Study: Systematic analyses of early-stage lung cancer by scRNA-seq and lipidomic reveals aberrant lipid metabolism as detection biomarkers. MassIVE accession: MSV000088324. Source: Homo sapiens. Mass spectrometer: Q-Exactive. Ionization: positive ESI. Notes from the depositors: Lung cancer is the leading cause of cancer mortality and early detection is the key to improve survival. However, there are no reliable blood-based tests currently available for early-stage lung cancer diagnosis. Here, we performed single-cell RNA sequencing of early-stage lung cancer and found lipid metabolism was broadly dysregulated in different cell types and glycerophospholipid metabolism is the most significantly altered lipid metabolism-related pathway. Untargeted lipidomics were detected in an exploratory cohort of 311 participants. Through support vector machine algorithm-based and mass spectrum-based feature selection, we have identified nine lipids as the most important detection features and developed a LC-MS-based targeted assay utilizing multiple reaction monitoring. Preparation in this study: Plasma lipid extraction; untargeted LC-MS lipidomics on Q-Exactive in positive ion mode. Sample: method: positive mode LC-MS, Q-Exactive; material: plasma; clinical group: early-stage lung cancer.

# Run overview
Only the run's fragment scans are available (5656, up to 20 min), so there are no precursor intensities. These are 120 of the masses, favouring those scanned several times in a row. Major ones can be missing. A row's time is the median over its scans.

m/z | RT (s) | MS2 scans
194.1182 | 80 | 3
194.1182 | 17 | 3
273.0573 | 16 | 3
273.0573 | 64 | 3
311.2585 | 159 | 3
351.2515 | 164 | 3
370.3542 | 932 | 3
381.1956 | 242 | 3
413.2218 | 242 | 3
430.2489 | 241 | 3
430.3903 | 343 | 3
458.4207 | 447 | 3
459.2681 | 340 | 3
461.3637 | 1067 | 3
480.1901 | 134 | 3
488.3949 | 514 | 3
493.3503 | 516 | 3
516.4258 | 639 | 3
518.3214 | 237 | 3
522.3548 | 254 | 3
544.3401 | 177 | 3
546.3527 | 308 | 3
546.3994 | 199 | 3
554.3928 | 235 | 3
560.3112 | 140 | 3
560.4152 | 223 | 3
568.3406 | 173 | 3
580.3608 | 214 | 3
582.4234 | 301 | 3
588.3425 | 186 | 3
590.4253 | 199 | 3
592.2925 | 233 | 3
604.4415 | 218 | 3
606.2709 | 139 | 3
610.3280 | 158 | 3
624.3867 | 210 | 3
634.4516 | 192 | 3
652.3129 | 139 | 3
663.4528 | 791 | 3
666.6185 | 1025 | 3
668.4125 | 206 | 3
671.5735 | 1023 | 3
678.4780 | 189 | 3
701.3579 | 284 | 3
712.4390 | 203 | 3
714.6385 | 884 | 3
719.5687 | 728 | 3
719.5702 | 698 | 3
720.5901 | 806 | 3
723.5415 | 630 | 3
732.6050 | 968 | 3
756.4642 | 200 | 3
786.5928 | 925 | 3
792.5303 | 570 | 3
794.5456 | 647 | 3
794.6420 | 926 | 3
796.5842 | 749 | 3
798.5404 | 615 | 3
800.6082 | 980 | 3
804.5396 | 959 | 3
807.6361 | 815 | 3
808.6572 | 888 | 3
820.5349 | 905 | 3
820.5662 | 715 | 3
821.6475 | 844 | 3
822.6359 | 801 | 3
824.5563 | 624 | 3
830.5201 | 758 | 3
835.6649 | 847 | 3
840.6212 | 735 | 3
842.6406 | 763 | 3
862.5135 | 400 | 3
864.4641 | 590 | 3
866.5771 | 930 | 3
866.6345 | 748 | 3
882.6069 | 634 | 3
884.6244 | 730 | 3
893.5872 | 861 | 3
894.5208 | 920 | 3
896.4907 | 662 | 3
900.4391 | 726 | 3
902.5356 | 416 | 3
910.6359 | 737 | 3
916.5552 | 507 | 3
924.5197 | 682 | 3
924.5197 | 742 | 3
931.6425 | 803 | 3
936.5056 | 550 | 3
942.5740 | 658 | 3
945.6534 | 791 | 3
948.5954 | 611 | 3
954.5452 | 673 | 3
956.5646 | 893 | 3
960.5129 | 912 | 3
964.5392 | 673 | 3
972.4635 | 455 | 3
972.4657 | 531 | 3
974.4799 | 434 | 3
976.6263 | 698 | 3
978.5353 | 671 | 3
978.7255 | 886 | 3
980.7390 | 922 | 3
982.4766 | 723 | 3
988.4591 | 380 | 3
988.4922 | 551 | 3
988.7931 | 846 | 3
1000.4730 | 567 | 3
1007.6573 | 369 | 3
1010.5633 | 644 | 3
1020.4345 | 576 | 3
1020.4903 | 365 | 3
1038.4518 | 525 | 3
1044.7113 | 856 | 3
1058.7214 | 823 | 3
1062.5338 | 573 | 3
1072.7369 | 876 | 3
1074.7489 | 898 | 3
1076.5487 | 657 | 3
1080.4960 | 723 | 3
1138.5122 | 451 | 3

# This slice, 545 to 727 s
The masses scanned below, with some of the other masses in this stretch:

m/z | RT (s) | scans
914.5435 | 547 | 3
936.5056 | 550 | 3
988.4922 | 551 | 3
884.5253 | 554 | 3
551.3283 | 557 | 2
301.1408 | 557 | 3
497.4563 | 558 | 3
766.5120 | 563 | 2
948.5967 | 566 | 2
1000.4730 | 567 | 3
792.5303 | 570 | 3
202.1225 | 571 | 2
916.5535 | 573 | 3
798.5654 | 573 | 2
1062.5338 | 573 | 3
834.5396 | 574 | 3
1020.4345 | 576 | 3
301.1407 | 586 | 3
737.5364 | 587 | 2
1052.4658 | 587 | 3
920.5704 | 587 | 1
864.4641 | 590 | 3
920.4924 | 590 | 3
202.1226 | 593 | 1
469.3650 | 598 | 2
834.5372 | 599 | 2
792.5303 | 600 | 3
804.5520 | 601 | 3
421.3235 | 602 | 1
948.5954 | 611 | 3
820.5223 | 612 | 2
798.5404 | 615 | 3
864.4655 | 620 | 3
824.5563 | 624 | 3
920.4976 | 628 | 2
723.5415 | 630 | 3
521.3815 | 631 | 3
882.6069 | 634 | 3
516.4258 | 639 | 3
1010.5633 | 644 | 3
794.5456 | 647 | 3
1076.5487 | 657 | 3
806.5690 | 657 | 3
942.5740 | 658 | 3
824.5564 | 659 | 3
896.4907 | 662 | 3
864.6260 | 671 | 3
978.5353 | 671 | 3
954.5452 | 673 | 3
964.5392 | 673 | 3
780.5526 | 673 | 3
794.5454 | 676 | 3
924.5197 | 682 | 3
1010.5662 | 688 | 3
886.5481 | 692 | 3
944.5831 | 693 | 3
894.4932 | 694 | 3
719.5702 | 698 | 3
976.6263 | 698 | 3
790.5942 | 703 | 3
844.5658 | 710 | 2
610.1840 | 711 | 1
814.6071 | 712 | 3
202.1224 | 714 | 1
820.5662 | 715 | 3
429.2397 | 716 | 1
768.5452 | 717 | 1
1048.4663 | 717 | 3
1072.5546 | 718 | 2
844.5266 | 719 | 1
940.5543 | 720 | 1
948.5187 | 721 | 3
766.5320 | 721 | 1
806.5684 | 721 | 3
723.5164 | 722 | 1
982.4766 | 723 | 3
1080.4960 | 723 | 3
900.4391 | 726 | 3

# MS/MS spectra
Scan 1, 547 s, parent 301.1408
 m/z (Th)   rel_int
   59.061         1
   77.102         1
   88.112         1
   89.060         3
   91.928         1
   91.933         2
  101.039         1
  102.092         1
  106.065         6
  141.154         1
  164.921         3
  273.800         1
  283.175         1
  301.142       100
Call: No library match. Formula: undetermined. Fragments with one fitting formula: 106.065 C7H8N+, 89.060 C4H9O2+, 88.112 C5H14N+, 59.061 C2H7N2+.

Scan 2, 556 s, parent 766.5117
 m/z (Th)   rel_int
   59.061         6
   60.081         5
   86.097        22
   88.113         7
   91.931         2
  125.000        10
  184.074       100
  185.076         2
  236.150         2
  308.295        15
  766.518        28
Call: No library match. Formula: undetermined. Fragments with one fitting formula: 88.113 C5H14N+, 86.097 C5H12N+, 60.081 C3H10N+, 59.061 C2H7N2+.

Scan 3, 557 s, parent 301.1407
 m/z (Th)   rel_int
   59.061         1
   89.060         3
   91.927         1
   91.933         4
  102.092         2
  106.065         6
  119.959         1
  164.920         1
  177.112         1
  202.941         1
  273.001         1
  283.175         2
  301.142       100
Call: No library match. Formula: undetermined. Fragments with one fitting formula: 106.065 C7H8N+, 89.060 C4H9O2+, 59.061 C2H7N2+.

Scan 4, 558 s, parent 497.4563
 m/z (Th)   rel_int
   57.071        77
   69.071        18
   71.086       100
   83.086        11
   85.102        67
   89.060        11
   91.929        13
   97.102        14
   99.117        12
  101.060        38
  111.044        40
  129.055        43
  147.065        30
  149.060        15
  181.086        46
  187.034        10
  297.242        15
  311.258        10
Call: Best ion formula, uncertain: C31H61O4+. Confidence 0.74.
Peaks: 311.258 C19H35O3+; 297.242 C18H33O3+; 147.065 C6H11O4+; 129.055 C6H9O3+; 111.044 C6H7O2+; 101.060 C5H9O2+; 99.117 C7H15+; 97.102 C7H13+; 85.102 C6H13+; 83.086 C6H11+; 71.086 C5H11+; 69.071 C5H9+; 57.071 C4H9+

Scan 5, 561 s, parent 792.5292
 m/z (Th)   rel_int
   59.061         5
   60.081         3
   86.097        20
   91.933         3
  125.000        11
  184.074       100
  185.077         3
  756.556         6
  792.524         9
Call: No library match. Formula: undetermined. Fragments with one fitting formula: 86.097 C5H12N+, 59.061 C2H7N2+.

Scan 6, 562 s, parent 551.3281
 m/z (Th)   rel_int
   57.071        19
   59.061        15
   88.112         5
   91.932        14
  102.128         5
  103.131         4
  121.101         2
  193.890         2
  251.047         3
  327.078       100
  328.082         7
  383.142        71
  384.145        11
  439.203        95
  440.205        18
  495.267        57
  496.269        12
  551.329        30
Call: [M+H]+ of C34H47O4P; best candidate, uncertain: bis(2,4-ditert-butylphenyl) phenyl phosphate, CC(C)(C)c1ccc(OP(=O)(Oc2ccccc2)Oc2ccc(C(C)(C)C)cc2C(C)(C)C)c(C(C)(C)C)c1. Confidence 0.69. Class: Organic phosphoric acids and derivatives.
Peaks: 551.329 C34H48O4P+ (precursor); 495.267 C30H40O4P+ loss of C4H8; 439.203 C26H32O4P+; 383.142 C22H24O4P+; 327.078 C18H16O4P+; 57.071 C4H9+
Chance of each structure for C34H47O4P [M+H]+: bis(2,4-ditert-butylphenyl) phenyl phosphate, CC(C)(C)c1ccc(OP(=O)(Oc2ccccc2)Oc2ccc(C(C)(C)C)cc2C(C)(C)C)c(C(C)(C)C)c1, p=69%; none of these, p=31%

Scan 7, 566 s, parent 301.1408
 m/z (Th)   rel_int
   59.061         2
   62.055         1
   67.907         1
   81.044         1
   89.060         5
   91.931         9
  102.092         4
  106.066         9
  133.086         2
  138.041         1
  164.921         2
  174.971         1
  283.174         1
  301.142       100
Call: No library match. Formula: undetermined. Fragments with one fitting formula: 106.066 C7H8N+, 89.060 C4H9O2+, 59.061 C2H7N2+.

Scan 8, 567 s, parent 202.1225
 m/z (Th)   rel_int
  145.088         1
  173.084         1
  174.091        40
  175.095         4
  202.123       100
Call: [M+H]+ of C13H15NO; best candidate, uncertain: 6-ethoxy-2,4-dimethylquinoline, CCOc1ccc2nc(C)cc(C)c2c1. Confidence 0.67.
Peaks: 202.123 C13H16NO+ (precursor); 174.091 C11H12NO+ loss of C2H4
Chance of each structure for C13H15NO [M+H]+: 6-ethoxy-2,4-dimethylquinoline, CCOc1ccc2nc(C)cc(C)c2c1, p=67%; none of these, p=33%

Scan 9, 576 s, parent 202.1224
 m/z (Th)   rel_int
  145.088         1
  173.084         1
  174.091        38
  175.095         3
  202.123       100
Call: [M+H]+ of C13H15NO; best candidate, uncertain: 6-ethoxy-2,4-dimethylquinoline, CCOc1ccc2nc(C)cc(C)c2c1. Confidence 0.67. Class: Quinolines and derivatives.
Peaks: 202.123 C13H16NO+ (precursor); 174.091 C11H12NO+ loss of C2H4
Chance of each structure for C13H15NO [M+H]+: 6-ethoxy-2,4-dimethylquinoline, CCOc1ccc2nc(C)cc(C)c2c1, p=67%; none of these, p=33%

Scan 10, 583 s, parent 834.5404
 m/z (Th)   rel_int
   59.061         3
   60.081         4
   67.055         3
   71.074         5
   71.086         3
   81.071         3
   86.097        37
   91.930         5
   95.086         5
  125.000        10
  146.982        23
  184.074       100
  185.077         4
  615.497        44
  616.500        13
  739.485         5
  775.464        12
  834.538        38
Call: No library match. Formula: undetermined. Fragments with one fitting formula: 95.086 C7H11+, 86.097 C5H12N+.

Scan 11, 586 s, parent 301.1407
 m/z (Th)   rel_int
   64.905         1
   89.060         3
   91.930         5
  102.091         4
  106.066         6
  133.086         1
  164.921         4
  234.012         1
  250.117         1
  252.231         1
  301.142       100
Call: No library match. Formula: undetermined. Fragments with one fitting formula: 106.066 C7H8N+, 89.060 C4H9O2+.

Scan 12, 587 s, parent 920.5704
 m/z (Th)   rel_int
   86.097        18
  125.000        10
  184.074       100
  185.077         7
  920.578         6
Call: Best ion formula, uncertain: C50H83NO12P+. Confidence 0.61. Class: Glycerophospholipids.
Peaks: 920.578 C50H83NO12P+ (precursor); 125.000 C2H6O4P+; 86.097 C5H12N+
Chance of each structure: CCC=CCC=CCC=CCC=CCC=CCC=CCCC(=O)OCC(COP(=O)(O)OCC[N+](C)(C)C)OC(=O)CCCC=CCC1C(O)CC(O)OC1C=CC(O)CCCCC as [M+H]+, p=5%; CCC=CCC=CCC=CCC=CCC=CCC=CCCC(=O)OCC(COP(=O)(O)OCC[N+](C)(C)C)OC(=O)CCCCC(=O)CC1C(O)CC(O)C1C=CC(O)CCCCC as [M+H]+, p=4%; CCC=CCC=CCC=CCC=CCC=CCC=CCCC(=O)OC(COC(=O)CCCC=CCC1C(O)CC(O)OC1C=CC(O)CCCCC)COP(=O)([O-])OCC[N+](C)(C)C as [M+H]+, p=3%; none of these, p=88%

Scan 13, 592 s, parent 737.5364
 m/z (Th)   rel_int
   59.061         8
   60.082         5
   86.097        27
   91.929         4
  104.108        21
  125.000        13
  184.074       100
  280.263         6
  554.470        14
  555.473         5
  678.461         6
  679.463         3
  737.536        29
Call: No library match. Formula: undetermined. Fragments with one fitting formula: 104.108 C5H14NO+, 86.097 C5H12N+, 60.082 C3H10N+, 59.061 C2H7N2+.

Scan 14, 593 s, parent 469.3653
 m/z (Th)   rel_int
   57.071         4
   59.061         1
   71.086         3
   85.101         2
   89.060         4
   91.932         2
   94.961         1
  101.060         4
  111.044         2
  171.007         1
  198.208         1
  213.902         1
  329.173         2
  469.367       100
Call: Best ion formula, uncertain: C31H49O3+. The call may need more than this one scan. Confidence 0.54.
Peaks: 469.367 C31H49O3+ (precursor); 111.044 C6H7O2+; 101.060 C5H9O2+; 85.101 C6H13+; 71.086 C5H11+; 57.071 C4H9+

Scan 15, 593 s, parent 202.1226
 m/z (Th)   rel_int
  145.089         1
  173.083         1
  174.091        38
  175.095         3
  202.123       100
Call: [M+H]+ of C13H15NO; best candidate, uncertain: 6-ethoxy-2,4-dimethylquinoline, CCOc1ccc2nc(C)cc(C)c2c1. Confidence 0.67. Class: Quinolines and derivatives.
Peaks: 202.123 C13H16NO+ (precursor); 174.091 C11H12NO+ loss of C2H4
Chance of each structure for C13H15NO [M+H]+: 6-ethoxy-2,4-dimethylquinoline, CCOc1ccc2nc(C)cc(C)c2c1, p=67%; none of these, p=33%

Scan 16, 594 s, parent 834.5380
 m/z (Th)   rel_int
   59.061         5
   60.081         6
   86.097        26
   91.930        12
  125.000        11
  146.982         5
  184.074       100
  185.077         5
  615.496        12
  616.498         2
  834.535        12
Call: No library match. Formula: undetermined. Fragments with one fitting formula: 86.097 C5H12N+, 60.081 C3H10N+.

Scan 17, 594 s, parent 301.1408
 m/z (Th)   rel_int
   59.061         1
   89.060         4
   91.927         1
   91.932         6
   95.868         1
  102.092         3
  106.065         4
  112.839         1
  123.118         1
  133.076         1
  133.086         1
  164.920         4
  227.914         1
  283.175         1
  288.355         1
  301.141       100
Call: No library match. Formula: undetermined. Fragments with one fitting formula: 123.118 C9H15+, 106.065 C7H8N+, 89.060 C4H9O2+, 59.061 C2H7N2+.

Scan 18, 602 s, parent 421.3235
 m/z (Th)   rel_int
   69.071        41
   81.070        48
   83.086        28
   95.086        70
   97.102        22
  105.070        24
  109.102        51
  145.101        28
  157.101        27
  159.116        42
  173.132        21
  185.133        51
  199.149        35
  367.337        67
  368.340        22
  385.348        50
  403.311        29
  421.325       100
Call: Best ion formula, uncertain: C27H46ClO+. Confidence 0.69.
Peaks: 421.325 C27H46ClO+ (precursor); 403.311 C27H44Cl+ loss of H2O; 385.348 C27H45O+ loss of HCl; 367.337 C27H43+; 199.149 C15H19+; 185.133 C14H17+; 173.132 C13H17+; 159.116 C12H15+; 157.101 C12H13+; 145.101 C11H13+; 109.102 C8H13+; 105.070 C8H9+; 97.102 C7H13+; 95.086 C7H11+; 83.086 C6H11+; 81.070 C6H9+; 69.071 C5H9+

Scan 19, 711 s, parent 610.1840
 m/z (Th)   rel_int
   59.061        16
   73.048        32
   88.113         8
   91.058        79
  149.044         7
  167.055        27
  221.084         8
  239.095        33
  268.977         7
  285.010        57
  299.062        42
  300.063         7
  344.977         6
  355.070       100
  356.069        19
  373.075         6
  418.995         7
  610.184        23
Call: Reads as siloxane background ion. Confidence 0.95.

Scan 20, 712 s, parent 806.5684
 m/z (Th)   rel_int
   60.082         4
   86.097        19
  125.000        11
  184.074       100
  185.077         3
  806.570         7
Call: Level 3: PC 38:6 | C46H80NO8P | [M+H]+.
Peaks: 806.570 C46H81NO8P+ (precursor); 125.000 C2H6O4P+; 86.097 C5H12N+

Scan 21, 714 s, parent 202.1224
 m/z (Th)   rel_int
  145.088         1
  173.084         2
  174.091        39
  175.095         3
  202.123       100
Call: [M+H]+ of C13H15NO; best candidate, uncertain: 6-ethoxy-2,4-dimethylquinoline, CCOc1ccc2nc(C)cc(C)c2c1. Confidence 0.67. Class: Quinolines and derivatives.
Peaks: 202.123 C13H16NO+ (precursor); 174.091 C11H12NO+ loss of C2H4
Chance of each structure for C13H15NO [M+H]+: 6-ethoxy-2,4-dimethylquinoline, CCOc1ccc2nc(C)cc(C)c2c1, p=67%; none of these, p=33%

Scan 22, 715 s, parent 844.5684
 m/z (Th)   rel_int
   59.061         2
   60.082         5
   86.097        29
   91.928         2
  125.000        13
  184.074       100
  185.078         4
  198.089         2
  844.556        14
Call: Best ion formula, uncertain: C43H84NNaO11P+. This ion alone may not settle the call. Confidence 0.56.
Peaks: 86.097 C5H12N+; 60.082 C3H10N+

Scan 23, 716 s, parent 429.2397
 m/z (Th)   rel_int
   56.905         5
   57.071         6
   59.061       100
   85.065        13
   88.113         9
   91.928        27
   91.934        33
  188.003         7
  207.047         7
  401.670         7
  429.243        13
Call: Best ion formula, uncertain: C24H38KO4+. This scan alone may not settle the call. Much of the strong signal is not assigned to this ion.

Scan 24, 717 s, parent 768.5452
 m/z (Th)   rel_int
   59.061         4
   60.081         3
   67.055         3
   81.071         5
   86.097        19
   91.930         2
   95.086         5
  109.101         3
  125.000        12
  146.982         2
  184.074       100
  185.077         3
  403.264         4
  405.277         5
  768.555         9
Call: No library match. Formula: undetermined. Fragments with one fitting formula: 95.086 C7H11+, 86.097 C5H12N+, 81.071 C6H9+.

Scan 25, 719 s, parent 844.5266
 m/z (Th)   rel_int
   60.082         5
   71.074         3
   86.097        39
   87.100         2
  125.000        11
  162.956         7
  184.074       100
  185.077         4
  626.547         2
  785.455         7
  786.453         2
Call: Comes out with scan 20, and together they fit one molecule, C46H80NO8P, as [M+H]+ there and [M+K]+ here. Probably PC 38:6, C46H80NO8P, as [M+K]+. This ion alone may not settle the call. Confidence 0.78.
Peaks: 785.455 C43H71KO8P+ loss of C3H9N; 162.956 C2H5KO4P+; 86.097 C5H12N+; 60.082 C3H10N+

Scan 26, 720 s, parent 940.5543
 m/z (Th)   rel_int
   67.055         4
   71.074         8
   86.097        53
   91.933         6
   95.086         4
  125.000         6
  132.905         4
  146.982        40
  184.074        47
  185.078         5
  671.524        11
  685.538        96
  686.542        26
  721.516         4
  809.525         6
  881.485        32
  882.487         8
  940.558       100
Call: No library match. Formula: undetermined. Neutral losses: C3H9N to 881.485. Fragments with one fitting formula: 86.097 C5H12N+.

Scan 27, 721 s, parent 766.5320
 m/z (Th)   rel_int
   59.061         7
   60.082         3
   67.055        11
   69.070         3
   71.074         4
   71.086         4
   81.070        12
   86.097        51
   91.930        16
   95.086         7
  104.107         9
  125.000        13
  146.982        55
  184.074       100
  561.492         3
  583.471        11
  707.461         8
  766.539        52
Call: Best ion formula, uncertain: C41H78NNaO8P+. Confidence 0.77. Class: Glycerophospholipids.
Peaks: 766.539 C41H78NNaO8P+ (precursor); 707.461 C38H69NaO8P+ loss of C3H9N; 146.982 C2H5NaO4P+; 104.107 C5H14NO+; 95.086 C7H11+; 86.097 C5H12N+; 81.070 C6H9+; 67.055 C5H7+

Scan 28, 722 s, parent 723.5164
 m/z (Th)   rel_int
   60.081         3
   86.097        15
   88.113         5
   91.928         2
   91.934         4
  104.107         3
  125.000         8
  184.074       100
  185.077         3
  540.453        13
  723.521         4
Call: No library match. Formula: undetermined. Fragments with one fitting formula: 88.113 C5H14N+, 86.097 C5H12N+.

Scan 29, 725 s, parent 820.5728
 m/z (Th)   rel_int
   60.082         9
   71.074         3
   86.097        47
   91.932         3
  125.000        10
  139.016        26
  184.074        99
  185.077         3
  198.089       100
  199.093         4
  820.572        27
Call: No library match. Formula: undetermined. Fragments with one fitting formula: 86.097 C5H12N+, 60.082 C3H10N+.

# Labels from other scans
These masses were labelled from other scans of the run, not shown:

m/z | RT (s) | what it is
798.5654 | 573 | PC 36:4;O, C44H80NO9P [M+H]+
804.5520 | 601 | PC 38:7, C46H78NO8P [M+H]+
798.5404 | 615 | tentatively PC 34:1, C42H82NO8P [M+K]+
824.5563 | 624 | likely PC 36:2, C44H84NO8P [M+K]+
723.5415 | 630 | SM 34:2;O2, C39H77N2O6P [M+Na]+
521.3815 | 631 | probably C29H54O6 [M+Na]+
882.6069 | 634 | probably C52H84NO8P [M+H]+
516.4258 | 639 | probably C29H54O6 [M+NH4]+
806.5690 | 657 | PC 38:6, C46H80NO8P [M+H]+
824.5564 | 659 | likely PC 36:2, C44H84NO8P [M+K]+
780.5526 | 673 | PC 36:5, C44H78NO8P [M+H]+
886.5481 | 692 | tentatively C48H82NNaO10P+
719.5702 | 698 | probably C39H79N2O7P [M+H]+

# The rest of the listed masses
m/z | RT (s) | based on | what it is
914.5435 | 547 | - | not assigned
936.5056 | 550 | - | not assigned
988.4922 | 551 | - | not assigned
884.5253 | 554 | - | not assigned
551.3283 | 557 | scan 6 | tentatively bis(2,4-ditert-butylphenyl) phenyl phosphate, C34H47O4P [M+H]+, usually a lab contaminant
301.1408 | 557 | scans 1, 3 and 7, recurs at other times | not assigned (perhaps background, or a peak's tail)
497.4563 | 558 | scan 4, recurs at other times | tentatively C31H61O4+ (perhaps background, or a peak's tail)
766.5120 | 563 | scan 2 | not assigned
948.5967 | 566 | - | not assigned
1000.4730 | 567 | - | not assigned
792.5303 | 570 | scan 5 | not assigned
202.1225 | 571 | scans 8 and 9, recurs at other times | tentatively 6-ethoxy-2,4-dimethylquinoline, C13H15NO [M+H]+ (perhaps background, or a peak's tail)
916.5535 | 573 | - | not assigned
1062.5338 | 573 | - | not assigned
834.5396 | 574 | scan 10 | not assigned
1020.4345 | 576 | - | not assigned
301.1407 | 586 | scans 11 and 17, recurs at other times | not assigned (perhaps background, or a peak's tail)
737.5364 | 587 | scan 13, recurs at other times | not assigned (perhaps background, or a peak's tail)
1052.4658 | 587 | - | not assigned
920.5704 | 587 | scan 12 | tentatively C50H83NO12P+
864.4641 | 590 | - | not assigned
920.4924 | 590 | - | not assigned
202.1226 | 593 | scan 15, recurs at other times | tentatively 6-ethoxy-2,4-dimethylquinoline, C13H15NO [M+H]+ (perhaps background, or a peak's tail)
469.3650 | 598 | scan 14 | tentatively C31H49O3+
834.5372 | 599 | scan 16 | not assigned
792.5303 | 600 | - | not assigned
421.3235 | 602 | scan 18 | tentatively C27H46ClO+
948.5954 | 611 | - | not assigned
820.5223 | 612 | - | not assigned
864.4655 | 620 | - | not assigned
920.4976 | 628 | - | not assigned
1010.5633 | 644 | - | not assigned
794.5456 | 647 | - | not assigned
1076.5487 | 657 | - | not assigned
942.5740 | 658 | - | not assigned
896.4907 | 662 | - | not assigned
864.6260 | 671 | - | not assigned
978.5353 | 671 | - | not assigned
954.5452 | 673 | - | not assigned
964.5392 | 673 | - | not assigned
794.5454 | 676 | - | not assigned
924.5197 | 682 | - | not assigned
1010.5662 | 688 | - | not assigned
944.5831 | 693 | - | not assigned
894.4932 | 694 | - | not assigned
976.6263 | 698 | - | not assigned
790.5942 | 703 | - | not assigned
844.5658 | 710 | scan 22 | tentatively C43H84NNaO11P+
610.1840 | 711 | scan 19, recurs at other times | probably a siloxane background ion (perhaps background, or a peak's tail)
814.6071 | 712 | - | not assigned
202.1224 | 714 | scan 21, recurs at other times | tentatively 6-ethoxy-2,4-dimethylquinoline, C13H15NO [M+H]+ (perhaps background, or a peak's tail)
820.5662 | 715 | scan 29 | not assigned
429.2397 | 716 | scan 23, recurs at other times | tentatively C24H38KO4+ (the spectrum may be mixed) (perhaps background, or a peak's tail)
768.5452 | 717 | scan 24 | not assigned
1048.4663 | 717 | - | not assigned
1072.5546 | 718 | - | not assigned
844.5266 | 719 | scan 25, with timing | probably [M+K]+ of the molecule that gives 806.5684 (PC 38:6)
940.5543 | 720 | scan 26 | not assigned
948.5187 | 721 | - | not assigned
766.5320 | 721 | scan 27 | tentatively C41H78NNaO8P+
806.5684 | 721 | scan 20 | PC 38:6, C46H80NO8P [M+H]+
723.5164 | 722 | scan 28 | not assigned
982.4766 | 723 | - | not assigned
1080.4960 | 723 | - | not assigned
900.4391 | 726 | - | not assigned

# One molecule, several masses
- At 721 s, 2 masses probably come from one molecule, PC 38:6 (C46H80NO8P): 806.5684 [M+H]+ and 844.5266 [M+K]+.